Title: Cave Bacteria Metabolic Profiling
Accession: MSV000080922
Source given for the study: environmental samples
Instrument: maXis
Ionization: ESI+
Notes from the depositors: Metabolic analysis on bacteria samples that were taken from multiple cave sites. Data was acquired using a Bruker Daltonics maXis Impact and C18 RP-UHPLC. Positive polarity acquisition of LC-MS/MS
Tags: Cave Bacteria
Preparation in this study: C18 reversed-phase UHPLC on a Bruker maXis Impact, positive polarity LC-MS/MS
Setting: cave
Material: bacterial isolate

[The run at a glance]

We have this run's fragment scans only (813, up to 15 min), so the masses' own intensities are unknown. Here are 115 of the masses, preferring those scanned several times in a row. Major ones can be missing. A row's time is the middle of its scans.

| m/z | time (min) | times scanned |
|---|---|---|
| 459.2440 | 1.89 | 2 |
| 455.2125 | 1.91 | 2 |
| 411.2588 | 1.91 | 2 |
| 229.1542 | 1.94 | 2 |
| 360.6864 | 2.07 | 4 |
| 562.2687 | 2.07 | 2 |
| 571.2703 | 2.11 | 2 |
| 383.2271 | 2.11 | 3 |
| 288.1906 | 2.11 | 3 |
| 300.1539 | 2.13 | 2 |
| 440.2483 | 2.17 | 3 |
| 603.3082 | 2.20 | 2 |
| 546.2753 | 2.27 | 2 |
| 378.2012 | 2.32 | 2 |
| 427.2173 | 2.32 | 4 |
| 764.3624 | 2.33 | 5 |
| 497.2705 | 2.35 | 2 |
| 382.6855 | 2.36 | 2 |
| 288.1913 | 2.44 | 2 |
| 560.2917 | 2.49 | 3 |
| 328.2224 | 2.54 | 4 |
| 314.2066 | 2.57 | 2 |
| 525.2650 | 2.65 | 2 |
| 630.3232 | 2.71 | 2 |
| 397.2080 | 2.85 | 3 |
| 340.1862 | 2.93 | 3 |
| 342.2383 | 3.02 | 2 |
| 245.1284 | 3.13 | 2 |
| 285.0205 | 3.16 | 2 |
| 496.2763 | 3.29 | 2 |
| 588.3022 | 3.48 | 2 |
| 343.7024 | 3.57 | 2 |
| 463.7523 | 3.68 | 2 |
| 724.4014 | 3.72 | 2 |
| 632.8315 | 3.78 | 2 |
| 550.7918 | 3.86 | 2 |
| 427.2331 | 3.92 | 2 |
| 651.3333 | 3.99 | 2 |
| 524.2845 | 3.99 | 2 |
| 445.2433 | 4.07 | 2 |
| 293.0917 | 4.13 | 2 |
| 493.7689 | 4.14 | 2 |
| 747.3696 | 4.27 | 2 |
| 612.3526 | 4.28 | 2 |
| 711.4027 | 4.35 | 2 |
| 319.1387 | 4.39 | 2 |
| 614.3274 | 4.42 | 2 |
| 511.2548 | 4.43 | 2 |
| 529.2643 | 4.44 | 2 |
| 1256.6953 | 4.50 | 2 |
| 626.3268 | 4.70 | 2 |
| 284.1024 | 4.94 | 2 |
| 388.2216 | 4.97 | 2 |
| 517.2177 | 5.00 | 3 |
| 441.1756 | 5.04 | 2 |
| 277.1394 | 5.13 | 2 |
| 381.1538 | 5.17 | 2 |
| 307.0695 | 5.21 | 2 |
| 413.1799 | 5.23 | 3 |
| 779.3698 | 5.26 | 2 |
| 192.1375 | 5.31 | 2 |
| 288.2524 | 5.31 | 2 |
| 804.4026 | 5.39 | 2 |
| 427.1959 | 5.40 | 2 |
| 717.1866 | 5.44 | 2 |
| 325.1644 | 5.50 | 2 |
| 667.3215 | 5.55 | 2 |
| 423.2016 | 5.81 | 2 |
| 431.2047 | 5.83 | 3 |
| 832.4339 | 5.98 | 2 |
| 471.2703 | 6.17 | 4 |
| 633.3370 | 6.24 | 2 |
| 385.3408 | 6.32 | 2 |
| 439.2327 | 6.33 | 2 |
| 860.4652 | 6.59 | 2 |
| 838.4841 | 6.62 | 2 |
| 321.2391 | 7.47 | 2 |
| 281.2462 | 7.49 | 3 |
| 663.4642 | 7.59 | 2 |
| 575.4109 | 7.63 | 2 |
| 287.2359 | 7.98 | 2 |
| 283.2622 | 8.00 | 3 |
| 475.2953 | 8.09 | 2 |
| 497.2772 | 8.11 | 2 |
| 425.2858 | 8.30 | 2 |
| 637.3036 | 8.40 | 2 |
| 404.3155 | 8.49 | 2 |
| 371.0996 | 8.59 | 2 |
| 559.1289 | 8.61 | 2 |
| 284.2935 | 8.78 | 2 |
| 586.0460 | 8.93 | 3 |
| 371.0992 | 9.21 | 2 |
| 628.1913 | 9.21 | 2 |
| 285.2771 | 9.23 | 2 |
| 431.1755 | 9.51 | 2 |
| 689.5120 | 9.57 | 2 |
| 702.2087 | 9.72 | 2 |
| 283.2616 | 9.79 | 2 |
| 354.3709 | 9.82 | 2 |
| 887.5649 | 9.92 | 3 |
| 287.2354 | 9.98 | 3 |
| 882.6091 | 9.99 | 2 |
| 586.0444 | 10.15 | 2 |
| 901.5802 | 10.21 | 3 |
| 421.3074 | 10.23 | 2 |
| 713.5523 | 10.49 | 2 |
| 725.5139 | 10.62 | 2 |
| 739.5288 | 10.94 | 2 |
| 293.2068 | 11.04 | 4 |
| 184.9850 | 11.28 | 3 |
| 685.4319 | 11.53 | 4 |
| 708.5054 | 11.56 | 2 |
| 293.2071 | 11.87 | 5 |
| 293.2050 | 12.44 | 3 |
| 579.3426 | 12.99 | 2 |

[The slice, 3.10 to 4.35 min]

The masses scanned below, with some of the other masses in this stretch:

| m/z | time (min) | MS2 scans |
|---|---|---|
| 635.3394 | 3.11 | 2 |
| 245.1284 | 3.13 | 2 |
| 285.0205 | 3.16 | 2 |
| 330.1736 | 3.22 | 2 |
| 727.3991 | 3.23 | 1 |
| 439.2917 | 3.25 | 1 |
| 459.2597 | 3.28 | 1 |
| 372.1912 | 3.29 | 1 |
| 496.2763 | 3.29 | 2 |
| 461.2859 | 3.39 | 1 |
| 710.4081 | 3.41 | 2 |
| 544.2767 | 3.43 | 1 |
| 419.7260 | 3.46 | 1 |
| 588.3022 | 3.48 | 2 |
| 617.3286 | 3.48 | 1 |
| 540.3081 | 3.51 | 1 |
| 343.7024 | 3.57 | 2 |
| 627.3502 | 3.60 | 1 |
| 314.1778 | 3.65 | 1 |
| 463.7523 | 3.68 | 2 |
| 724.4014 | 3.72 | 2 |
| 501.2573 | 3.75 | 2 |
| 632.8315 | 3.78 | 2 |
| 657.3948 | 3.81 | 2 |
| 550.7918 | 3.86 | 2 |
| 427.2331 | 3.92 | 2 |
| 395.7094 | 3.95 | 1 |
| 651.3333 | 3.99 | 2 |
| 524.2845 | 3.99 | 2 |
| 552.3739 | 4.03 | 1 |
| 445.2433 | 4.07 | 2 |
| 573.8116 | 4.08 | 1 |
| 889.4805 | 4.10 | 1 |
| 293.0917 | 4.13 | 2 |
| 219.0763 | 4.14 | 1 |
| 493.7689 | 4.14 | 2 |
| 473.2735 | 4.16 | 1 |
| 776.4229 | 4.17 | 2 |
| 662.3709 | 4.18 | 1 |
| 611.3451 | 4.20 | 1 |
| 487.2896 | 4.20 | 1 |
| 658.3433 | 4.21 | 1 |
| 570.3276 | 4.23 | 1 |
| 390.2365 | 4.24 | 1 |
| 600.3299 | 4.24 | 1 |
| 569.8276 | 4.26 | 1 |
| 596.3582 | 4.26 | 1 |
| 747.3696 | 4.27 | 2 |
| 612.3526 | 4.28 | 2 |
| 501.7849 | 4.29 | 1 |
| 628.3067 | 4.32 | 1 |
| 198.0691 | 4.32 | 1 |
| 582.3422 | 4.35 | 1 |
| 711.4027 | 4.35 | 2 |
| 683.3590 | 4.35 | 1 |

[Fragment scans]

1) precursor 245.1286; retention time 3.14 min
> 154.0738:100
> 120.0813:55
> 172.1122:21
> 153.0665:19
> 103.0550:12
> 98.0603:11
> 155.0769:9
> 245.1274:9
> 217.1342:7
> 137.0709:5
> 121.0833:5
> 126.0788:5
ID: Ion formula C14H17N2O2+; adduct and structure open. Possibly formed in the source. Estimated probability 1.00.
Peak formulas, by exact mass:
  98.0603 C5H8NO+ loss of C9H9NO
  103.0550 C8H7+ loss of C6H10N2O2
  120.0813 C8H10N+ loss of C6H7NO2
  137.0709 C7H9N2O+ loss of C7H8O
  153.0665 C7H9N2O2+ loss of C7H8
  172.1122 C12H14N+ loss of C2H3NO2
  217.1342 C13H17N2O+ loss of CO
  245.1274 C14H17N2O2+ precursor

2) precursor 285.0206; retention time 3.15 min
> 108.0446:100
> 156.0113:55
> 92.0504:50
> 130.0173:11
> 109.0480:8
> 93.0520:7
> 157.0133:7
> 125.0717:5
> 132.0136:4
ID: C10H9ClN4O2S, [M+H]+: Sulfachloropyridazine or an isomer (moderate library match). Nc1ccc(S(=O)(=O)Nc2ccc(Cl)nn2)cc1.
Peak formulas, by exact mass:
  92.0504 C6H6N+ loss of C4H4ClN3O2S
  108.0446 C6H6NO+ loss of C4H4ClN3OS
  130.0173 C4H5ClN3+ loss of C6H5NO2S
  156.0113 C6H6NO2S+ loss of C4H4ClN3

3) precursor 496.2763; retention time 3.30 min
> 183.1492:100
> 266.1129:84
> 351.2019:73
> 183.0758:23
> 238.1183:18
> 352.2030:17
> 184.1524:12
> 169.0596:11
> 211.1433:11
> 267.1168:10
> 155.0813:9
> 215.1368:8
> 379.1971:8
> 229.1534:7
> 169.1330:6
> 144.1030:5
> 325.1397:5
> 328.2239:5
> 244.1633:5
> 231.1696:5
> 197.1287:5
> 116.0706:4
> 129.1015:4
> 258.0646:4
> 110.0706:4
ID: C23H38N5O7+; most likely C23H37N5O7 as [M+H]+. No structure assigned. Estimated probability 0.97. Likely class: Polypeptides.
Peak formulas, by exact mass:
  110.0706 C5H8N3+
  116.0706 C5H10NO2+
  129.1015 C6H13N2O+
  144.1030 C7H14NO2+
  155.0813 C7H11N2O2+
  169.1330 C9H17N2O+
  183.0758 C8H11N2O3+
  183.1492 C10H19N2O+
  197.1287 C10H17N2O2+
  211.1433 C11H19N2O2+
  229.1534 C11H21N2O3+
  231.1696 C11H23N2O3+
  238.1183 C11H16N3O3+
  244.1633 C11H22N3O3+
  266.1129 C12H16N3O4+
  325.1397 C15H21N2O6+ loss of C8H17N3O
  351.2019 C17H27N4O4+ loss of C6H11NO3
  379.1971 C18H27N4O5+ loss of C5H11NO2
Candidates for C23H37N5O7 [M+H]+, with the chance of each:
  CCC(C)C(NC(=O)C1CCCN1C(=O)CNC(=O)C1CCC(=O)N1)C(=O)NC(C(=O)O)C(C)C (in silico) (0.15)
  CC(C)CC(NC(=O)C1CCCN1C(=O)CNC(=O)C1CCC(=O)N1)C(=O)NC(C(=O)O)C(C)C (in silico) (0.04)
  other (0.81)

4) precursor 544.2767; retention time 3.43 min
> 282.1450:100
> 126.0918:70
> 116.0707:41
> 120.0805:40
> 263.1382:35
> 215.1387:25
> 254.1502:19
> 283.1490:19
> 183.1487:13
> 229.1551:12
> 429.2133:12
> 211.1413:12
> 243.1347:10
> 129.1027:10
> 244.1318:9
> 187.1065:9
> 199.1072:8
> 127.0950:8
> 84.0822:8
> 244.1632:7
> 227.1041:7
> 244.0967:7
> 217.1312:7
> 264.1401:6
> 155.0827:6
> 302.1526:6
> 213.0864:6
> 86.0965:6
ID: Small ions: 116.0707 C5H10NO2+, 86.0965 C5H12N+, 84.0822 C5H10N+.

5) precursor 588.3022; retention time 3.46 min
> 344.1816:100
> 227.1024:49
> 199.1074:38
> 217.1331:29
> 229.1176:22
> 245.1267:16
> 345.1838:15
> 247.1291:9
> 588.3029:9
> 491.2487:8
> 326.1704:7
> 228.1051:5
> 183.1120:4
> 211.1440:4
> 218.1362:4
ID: C29H42N5O8+; most likely C29H41N5O8 as [M+H]+. No structure assigned. Estimated probability 0.99.
Peak formulas, by exact mass:
  183.1120 C9H15N2O2+
  199.1074 C9H15N2O3+
  211.1440 C11H19N2O2+
  217.1331 C13H17N2O+
  227.1024 C10H15N2O4+
  229.1176 C10H17N2O4+
  247.1291 C10H19N2O5+
  491.2487 C24H35N4O7+ loss of C5H7NO
  588.3029 C29H42N5O8+ precursor
Candidates for C29H41N5O8 [M+H]+, with the chance of each:
  CC(C)C(NC(=O)C(CCC(=O)O)NC(=O)C1CCCN1C(=O)C(Cc1ccccc1)NC(=O)C1CCCN1)C(=O)O (in silico) (0.18)
  CC(C)C(NC(=O)C(CCC(=O)O)NC(=O)C1CCCN1C(=O)C1CCCN1C(=O)C(N)Cc1ccccc1)C(=O)O (in silico) (0.03)
  other (0.79)

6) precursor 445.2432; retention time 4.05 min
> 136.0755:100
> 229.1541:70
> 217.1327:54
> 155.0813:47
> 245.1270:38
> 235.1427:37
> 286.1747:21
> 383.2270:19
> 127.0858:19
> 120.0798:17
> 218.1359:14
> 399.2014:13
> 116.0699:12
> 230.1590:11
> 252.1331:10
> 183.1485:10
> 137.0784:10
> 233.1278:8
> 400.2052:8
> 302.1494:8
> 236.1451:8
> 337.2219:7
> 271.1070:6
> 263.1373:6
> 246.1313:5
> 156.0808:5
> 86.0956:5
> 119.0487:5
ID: Precursor loses C2H6O to 399.2014. Small ions: 116.0699 C5H10NO2+, 86.0956 C5H12N+.

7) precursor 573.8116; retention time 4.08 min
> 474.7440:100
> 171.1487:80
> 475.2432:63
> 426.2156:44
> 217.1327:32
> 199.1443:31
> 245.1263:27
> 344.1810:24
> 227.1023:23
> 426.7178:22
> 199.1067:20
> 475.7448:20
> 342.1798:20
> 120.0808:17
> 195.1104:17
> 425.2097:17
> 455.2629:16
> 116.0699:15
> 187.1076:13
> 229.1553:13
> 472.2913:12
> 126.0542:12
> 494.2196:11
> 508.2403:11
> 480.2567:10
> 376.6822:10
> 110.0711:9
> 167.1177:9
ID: Small ions: 116.0699 C5H10NO2+.

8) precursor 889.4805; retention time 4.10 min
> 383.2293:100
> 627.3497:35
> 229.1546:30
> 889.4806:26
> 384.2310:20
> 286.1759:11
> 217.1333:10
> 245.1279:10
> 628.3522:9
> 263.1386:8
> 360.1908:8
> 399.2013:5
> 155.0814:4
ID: Tentatively CCC(C)C(NC(=O)C1CCCN1C(=O)CNC(=O)C1CCCN1C(=O)C(Cc1ccccc1)NC(=O)C1CCCN1C(=O)C(Cc1ccc(O)cc1)NC(=O)C(N)C(C)C)C(=O)O or a related isomer (C46H64N8O10, [M+H]+). Estimated probability 0.51. Likely class: Carboxylic acids and derivatives.
Peak formulas, by exact mass:
  155.0814 C7H11N2O2+
  217.1333 C13H17N2O+
  889.4806 C46H65N8O10+ precursor
Candidates for C46H64N8O10 [M+H]+, with the chance of each:
  CCC(C)C(NC(=O)C1CCCN1C(=O)CNC(=O)C1CCCN1C(=O)C(Cc1ccccc1)NC(=O)C1CCCN1C(=O)C(Cc1ccc(O)cc1)NC(=O)C(N)C(C)C)C(=O)O (0.38)
  other (0.62)

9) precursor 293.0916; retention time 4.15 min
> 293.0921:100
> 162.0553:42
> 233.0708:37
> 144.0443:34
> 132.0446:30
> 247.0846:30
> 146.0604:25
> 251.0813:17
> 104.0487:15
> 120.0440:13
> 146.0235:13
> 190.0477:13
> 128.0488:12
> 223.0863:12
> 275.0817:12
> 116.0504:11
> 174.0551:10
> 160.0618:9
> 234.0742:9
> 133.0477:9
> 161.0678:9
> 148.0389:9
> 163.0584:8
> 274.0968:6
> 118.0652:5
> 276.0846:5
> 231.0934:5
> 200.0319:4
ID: C17H13N2O3+; most likely C17H12N2O3 as [M+H]+. No structure assigned. Estimated probability 0.87.
Peak formulas, by exact mass:
  104.0487 C7H6N+ loss of C10H7NO3
  116.0504 C8H6N+ loss of C9H7NO3
  118.0652 C8H8N+ loss of C9H5NO3
  120.0440 C7H6NO+ loss of C10H7NO2
  128.0488 C9H6N+ loss of C8H7NO3
  132.0446 C8H6NO+ loss of C9H7NO2
  144.0443 C9H6NO+ loss of C8H7NO2
  146.0604 C9H8NO+ loss of C8H5NO2
  148.0389 C8H6NO2+ loss of C9H7NO
  162.0553 C9H8NO2+ loss of C8H5NO
  174.0551 C10H8NO2+ loss of C7H5NO
  223.0863 C14H11N2O+ loss of C3H2O2
  231.0934 C16H11N2+ loss of CH2O3
  233.0708 C15H9N2O+ loss of C2H4O2
  247.0846 C16H11N2O+ loss of CH2O2
  251.0813 C15H11N2O2+ loss of C2H2O
  275.0817 C17H11N2O2+ loss of H2O
  293.0921 C17H13N2O3+ precursor
Candidates, with the chance of each:
  O=C1CC2(O)c3ccccc3N3C(=O)c4ccccc4N1C32 as [M+H]+ (0.18)
  2-[(2,5-dioxo-1-phenylpyrrolidin-3-yl)amino]benzoic acid, O=C(O)c1ccccc1NC1CC(=O)N(c2ccccc2)C1=O as [M+H-H2O]+ (0.07)
  3-(1,2-benzoxazol-3-yl)-1-phenylpyrrolidine-2,5-dione, O=C1CC(c2noc3ccccc23)C(=O)N1c1ccccc1 as [M+H]+ (0.04)
  other (0.71)

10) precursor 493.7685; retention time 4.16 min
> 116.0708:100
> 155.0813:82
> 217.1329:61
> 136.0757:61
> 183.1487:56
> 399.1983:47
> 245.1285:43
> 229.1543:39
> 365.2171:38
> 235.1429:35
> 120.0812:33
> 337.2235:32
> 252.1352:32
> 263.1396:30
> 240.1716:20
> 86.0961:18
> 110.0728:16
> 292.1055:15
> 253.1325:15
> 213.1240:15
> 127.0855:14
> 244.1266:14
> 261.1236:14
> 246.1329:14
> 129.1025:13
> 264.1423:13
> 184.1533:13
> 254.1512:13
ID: Small ions: 116.0708 C5H10NO2+, 86.0961 C5H12N+.

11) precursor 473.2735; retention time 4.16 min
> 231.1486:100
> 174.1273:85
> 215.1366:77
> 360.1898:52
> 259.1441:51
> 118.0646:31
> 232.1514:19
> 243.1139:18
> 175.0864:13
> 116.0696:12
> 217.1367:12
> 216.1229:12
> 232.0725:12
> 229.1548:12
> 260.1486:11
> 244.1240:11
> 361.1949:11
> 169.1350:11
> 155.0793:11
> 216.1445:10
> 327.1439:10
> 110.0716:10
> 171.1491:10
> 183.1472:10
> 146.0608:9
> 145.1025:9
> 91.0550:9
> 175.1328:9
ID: Small ions: 116.0696 C5H10NO2+.

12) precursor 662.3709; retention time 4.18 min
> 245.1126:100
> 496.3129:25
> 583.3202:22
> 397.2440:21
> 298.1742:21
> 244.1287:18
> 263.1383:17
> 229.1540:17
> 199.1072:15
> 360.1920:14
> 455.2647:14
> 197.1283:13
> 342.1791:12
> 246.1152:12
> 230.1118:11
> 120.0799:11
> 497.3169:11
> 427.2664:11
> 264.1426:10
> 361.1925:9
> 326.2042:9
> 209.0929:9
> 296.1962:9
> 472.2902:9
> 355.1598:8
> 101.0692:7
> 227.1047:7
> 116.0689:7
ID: Small ions: 116.0689 C5H10NO2+, 101.0692 C4H9N2O+.

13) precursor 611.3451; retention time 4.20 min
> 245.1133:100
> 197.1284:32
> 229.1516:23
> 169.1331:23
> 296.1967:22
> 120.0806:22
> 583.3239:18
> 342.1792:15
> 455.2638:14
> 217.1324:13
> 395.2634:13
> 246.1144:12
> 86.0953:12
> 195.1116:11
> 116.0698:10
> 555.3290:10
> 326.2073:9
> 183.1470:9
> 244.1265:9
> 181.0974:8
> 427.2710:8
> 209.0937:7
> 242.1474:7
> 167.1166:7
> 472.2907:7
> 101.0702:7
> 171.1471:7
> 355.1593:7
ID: Small ions: 116.0698 C5H10NO2+, 101.0702 C4H9N2O+, 86.0953 C5H12N+.

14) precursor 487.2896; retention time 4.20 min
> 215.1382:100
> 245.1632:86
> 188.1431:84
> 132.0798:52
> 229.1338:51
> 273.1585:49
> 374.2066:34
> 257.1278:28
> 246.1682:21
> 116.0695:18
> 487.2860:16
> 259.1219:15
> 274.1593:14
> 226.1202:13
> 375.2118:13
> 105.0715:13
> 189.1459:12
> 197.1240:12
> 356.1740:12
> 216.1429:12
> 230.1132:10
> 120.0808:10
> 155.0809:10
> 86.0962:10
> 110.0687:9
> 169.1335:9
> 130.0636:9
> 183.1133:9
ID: C26H39N4O5+; most likely C26H38N4O5 as [M+H]+. No structure assigned. Estimated probability 0.75.
Peak formulas, by exact mass:
  86.0962 C5H12N+
  105.0715 C8H9+
  120.0808 C8H10N+
  130.0636 C9H8N+
  132.0798 C9H10N+
  155.0809 C7H11N2O2+
  169.1335 C9H17N2O+
  183.1133 C9H15N2O2+
  188.1431 C13H18N+
  197.1240 C5H17N4O4+
  215.1382 C10H19N2O3+
  229.1338 C14H17N2O+
  230.1132 C9H16N3O4+
  257.1278 C15H17N2O2+
  356.1740 C23H22N3O+
  374.2066 C20H28N3O4+ loss of C6H11NO

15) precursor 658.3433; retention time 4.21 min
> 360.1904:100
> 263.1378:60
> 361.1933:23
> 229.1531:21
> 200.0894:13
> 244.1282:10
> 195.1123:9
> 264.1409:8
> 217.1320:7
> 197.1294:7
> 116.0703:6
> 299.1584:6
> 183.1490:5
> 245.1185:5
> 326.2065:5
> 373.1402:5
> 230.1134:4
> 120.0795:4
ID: C33H48N5O9+; most likely C33H47N5O9 as [M+H]+. No structure assigned. Estimated probability 0.77.
Peak formulas, by exact mass:
  116.0703 C5H10NO2+
  120.0795 C8H10N+
  183.1490 C10H19N2O+
  195.1123 C10H15N2O2+
  197.1294 C10H17N2O2+
  200.0894 C4H14N3O6+
  229.1531 C11H21N2O3+
  230.1134 C9H16N3O4+
  245.1185 C15H17O3+
  373.1402 C19H21N2O6+

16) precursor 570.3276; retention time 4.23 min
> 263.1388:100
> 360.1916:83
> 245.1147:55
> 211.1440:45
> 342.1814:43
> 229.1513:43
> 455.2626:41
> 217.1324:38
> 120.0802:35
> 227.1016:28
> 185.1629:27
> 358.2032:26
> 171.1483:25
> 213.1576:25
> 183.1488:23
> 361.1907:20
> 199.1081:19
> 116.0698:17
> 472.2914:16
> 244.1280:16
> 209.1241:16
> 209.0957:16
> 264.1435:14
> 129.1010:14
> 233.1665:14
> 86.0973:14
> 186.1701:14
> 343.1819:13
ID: C30H44N5O6+; most likely C30H43N5O6 as [M+H]+. No structure assigned. A better scan would help confirm this. Estimated probability 0.91.
Peak formulas, by exact mass:
  86.0973 C5H12N+
  116.0698 C5H10NO2+
  120.0802 C8H10N+
  171.1483 C9H19N2O+
  183.1488 C10H19N2O+
  186.1701 C8H20N5+
  199.1081 C9H15N2O3+
  209.0957 C15H13O+
  209.1241 C6H17N4O4+
  211.1440 C11H19N2O2+
  217.1324 C13H17N2O+
  227.1016 C10H15N2O4+
  233.1665 C14H21N2O+
  263.1388 C14H19N2O3+
  358.2032 C21H28NO4+
  455.2626 C25H35N4O4+ loss of C5H9NO2
  472.2914 C25H38N5O4+ loss of C5H6O2

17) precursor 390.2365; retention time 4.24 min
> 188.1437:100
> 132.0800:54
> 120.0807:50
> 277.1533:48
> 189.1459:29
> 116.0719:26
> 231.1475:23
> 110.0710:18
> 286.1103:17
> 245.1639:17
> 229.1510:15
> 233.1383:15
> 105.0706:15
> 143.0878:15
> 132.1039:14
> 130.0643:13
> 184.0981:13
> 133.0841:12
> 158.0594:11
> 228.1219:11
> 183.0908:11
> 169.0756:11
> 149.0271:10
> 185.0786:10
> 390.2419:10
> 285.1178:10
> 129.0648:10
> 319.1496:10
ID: Ion formula probably C21H32N3O4+. A better scan would help confirm this. Estimated probability 0.75.
Peak formulas, by exact mass:
  105.0706 C8H9+
  110.0710 C5H8N3+
  116.0719 C5H10NO2+
  120.0807 C8H10N+
  129.0648 C5H9N2O2+
  130.0643 C9H8N+
  132.0800 C9H10N+
  132.1039 C6H14NO2+
  158.0594 C10H8NO+
  169.0756 C11H9N2+
  183.0908 C12H11N2+
  184.0981 C9H14NO3+
  188.1437 C13H18N+
  228.1219 C11H18NO4+ loss of C10H14N2
  231.1475 C14H19N2O+ loss of C7H13NO3
  245.1639 C15H21N2O+ loss of C6H11NO3
  277.1533 C15H21N2O3+ loss of C6H11NO
  390.2419 C21H32N3O4+ precursor

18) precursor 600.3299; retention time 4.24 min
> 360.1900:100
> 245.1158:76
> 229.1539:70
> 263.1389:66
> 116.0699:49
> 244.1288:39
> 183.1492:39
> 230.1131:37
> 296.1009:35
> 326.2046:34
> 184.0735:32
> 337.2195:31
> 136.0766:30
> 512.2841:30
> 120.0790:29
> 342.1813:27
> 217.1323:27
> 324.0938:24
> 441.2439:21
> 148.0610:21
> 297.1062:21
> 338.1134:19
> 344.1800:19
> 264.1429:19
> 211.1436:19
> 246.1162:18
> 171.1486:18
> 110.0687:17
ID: Small ions: 116.0699 C5H10NO2+.

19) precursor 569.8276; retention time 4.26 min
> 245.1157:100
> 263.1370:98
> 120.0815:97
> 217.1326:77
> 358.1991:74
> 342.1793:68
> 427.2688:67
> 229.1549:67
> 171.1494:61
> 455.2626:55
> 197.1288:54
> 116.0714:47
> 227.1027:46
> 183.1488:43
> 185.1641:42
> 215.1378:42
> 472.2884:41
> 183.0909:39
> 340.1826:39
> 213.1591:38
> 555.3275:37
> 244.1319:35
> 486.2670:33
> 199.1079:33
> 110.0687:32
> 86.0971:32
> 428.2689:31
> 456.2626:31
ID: Small ions: 116.0714 C5H10NO2+, 86.0971 C5H12N+.

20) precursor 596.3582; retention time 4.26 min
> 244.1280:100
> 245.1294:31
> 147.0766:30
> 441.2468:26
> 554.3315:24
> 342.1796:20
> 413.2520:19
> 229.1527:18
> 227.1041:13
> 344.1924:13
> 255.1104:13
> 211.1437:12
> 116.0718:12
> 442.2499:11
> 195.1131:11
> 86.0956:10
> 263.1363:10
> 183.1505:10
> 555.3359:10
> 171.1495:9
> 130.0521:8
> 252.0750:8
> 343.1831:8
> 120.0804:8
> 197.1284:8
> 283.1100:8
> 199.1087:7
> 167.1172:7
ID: Small ions: 116.0718 C5H10NO2+, 86.0956 C5H12N+.

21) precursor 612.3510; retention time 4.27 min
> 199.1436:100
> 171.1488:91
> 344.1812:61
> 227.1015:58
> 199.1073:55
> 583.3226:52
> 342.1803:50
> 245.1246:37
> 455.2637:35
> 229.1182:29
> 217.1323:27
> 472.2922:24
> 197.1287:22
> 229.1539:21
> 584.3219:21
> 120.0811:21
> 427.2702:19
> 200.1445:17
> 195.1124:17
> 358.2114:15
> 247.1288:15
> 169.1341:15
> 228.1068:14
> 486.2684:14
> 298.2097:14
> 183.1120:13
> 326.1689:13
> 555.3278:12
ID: Precursor loses C2H4 to 584.3219.

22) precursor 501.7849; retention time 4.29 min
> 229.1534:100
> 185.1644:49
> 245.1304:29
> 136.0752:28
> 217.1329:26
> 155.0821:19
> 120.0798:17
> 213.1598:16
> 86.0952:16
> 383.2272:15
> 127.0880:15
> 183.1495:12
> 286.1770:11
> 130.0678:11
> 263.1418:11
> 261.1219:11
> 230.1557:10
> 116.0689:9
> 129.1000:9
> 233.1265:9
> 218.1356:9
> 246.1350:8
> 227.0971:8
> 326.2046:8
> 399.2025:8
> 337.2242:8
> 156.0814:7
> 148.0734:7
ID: Small ions: 116.0689 C5H10NO2+, 86.0952 C5H12N+.

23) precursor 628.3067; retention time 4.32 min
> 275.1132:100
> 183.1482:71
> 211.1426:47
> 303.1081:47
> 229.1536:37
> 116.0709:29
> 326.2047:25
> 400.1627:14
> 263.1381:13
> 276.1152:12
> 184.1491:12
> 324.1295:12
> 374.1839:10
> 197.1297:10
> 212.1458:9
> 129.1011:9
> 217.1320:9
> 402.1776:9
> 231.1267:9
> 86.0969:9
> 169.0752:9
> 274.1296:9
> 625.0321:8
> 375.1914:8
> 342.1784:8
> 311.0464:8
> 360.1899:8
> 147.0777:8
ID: Ion formula probably C27H46N7O8S+. The call may need more than this one scan. Estimated probability 0.50.
Peak formulas, by exact mass:
  86.0969 C5H12N+
  116.0709 C5H10NO2+
  147.0777 C5H11N2O3+
  183.1482 C10H19N2O+
  197.1297 C10H17N2O2+
  229.1536 C11H21N2O3+

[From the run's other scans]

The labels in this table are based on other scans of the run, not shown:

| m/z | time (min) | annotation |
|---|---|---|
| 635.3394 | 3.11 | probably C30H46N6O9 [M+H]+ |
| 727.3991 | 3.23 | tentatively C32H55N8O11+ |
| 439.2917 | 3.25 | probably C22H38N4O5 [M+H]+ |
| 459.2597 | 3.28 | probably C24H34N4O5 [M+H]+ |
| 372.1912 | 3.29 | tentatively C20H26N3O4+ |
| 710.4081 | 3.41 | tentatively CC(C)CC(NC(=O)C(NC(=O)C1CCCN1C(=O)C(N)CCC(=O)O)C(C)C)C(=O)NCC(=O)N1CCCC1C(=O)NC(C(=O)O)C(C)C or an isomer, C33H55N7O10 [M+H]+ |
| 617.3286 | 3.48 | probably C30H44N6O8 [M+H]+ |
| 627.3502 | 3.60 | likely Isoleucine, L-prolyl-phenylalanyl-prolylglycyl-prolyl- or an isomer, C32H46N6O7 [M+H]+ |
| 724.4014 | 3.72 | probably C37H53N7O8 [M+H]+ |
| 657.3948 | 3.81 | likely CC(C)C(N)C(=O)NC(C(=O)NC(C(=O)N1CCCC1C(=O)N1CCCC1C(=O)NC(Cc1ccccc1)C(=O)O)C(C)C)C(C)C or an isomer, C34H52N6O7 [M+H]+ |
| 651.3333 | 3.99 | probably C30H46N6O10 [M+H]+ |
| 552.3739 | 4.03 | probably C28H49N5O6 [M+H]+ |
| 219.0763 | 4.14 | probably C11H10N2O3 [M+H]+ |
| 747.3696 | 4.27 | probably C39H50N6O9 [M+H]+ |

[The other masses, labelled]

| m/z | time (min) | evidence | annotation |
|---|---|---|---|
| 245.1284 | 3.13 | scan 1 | C14H17N2O2+ |
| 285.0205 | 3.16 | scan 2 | tentatively Sulfachloropyridazine or an isomer, C10H9ClN4O2S [M+H]+, often an added standard |
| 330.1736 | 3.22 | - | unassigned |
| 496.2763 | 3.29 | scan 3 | probably C23H37N5O7 [M+H]+ |
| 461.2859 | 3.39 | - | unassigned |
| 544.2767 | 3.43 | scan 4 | unassigned |
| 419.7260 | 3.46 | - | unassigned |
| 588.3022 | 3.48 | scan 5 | probably C29H41N5O8 [M+H]+ |
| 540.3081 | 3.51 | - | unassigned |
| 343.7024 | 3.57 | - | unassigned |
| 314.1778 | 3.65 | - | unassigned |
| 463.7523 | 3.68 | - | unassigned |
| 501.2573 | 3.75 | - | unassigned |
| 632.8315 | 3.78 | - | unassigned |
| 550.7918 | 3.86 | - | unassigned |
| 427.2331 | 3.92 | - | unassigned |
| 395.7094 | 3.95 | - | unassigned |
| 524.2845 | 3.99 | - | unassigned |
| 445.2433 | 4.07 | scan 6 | unassigned |
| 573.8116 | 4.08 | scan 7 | unassigned |
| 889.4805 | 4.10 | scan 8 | tentatively CCC(C)C(NC(=O)C1CCCN1C(=O)CNC(=O)C1CCCN1C(=O)C(Cc1ccccc1)NC(=O)C1CCCN1C(=O)C(Cc1ccc(O)cc1)NC(=O)C(N)C(C)C)C(=O)O or an isomer, C46H64N8O10 [M+H]+ |
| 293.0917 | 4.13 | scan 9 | probably C17H12N2O3 [M+H]+ |
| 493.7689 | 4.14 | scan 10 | unassigned |
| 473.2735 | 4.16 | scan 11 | unassigned |
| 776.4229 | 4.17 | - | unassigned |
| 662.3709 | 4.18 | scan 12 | unassigned |
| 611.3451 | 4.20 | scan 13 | unassigned |
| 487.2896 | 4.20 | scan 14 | probably C26H38N4O5 [M+H]+ |
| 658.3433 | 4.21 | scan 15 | probably C33H47N5O9 [M+H]+ |
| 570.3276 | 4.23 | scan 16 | probably C30H43N5O6 [M+H]+ |
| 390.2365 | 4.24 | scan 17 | tentatively C21H32N3O4+ |
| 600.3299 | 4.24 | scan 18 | unassigned |
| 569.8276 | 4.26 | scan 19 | unassigned |
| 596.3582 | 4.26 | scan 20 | unassigned |
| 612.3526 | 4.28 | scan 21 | unassigned |
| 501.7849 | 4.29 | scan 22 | unassigned |
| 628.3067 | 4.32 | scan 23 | tentatively C27H46N7O8S+ |
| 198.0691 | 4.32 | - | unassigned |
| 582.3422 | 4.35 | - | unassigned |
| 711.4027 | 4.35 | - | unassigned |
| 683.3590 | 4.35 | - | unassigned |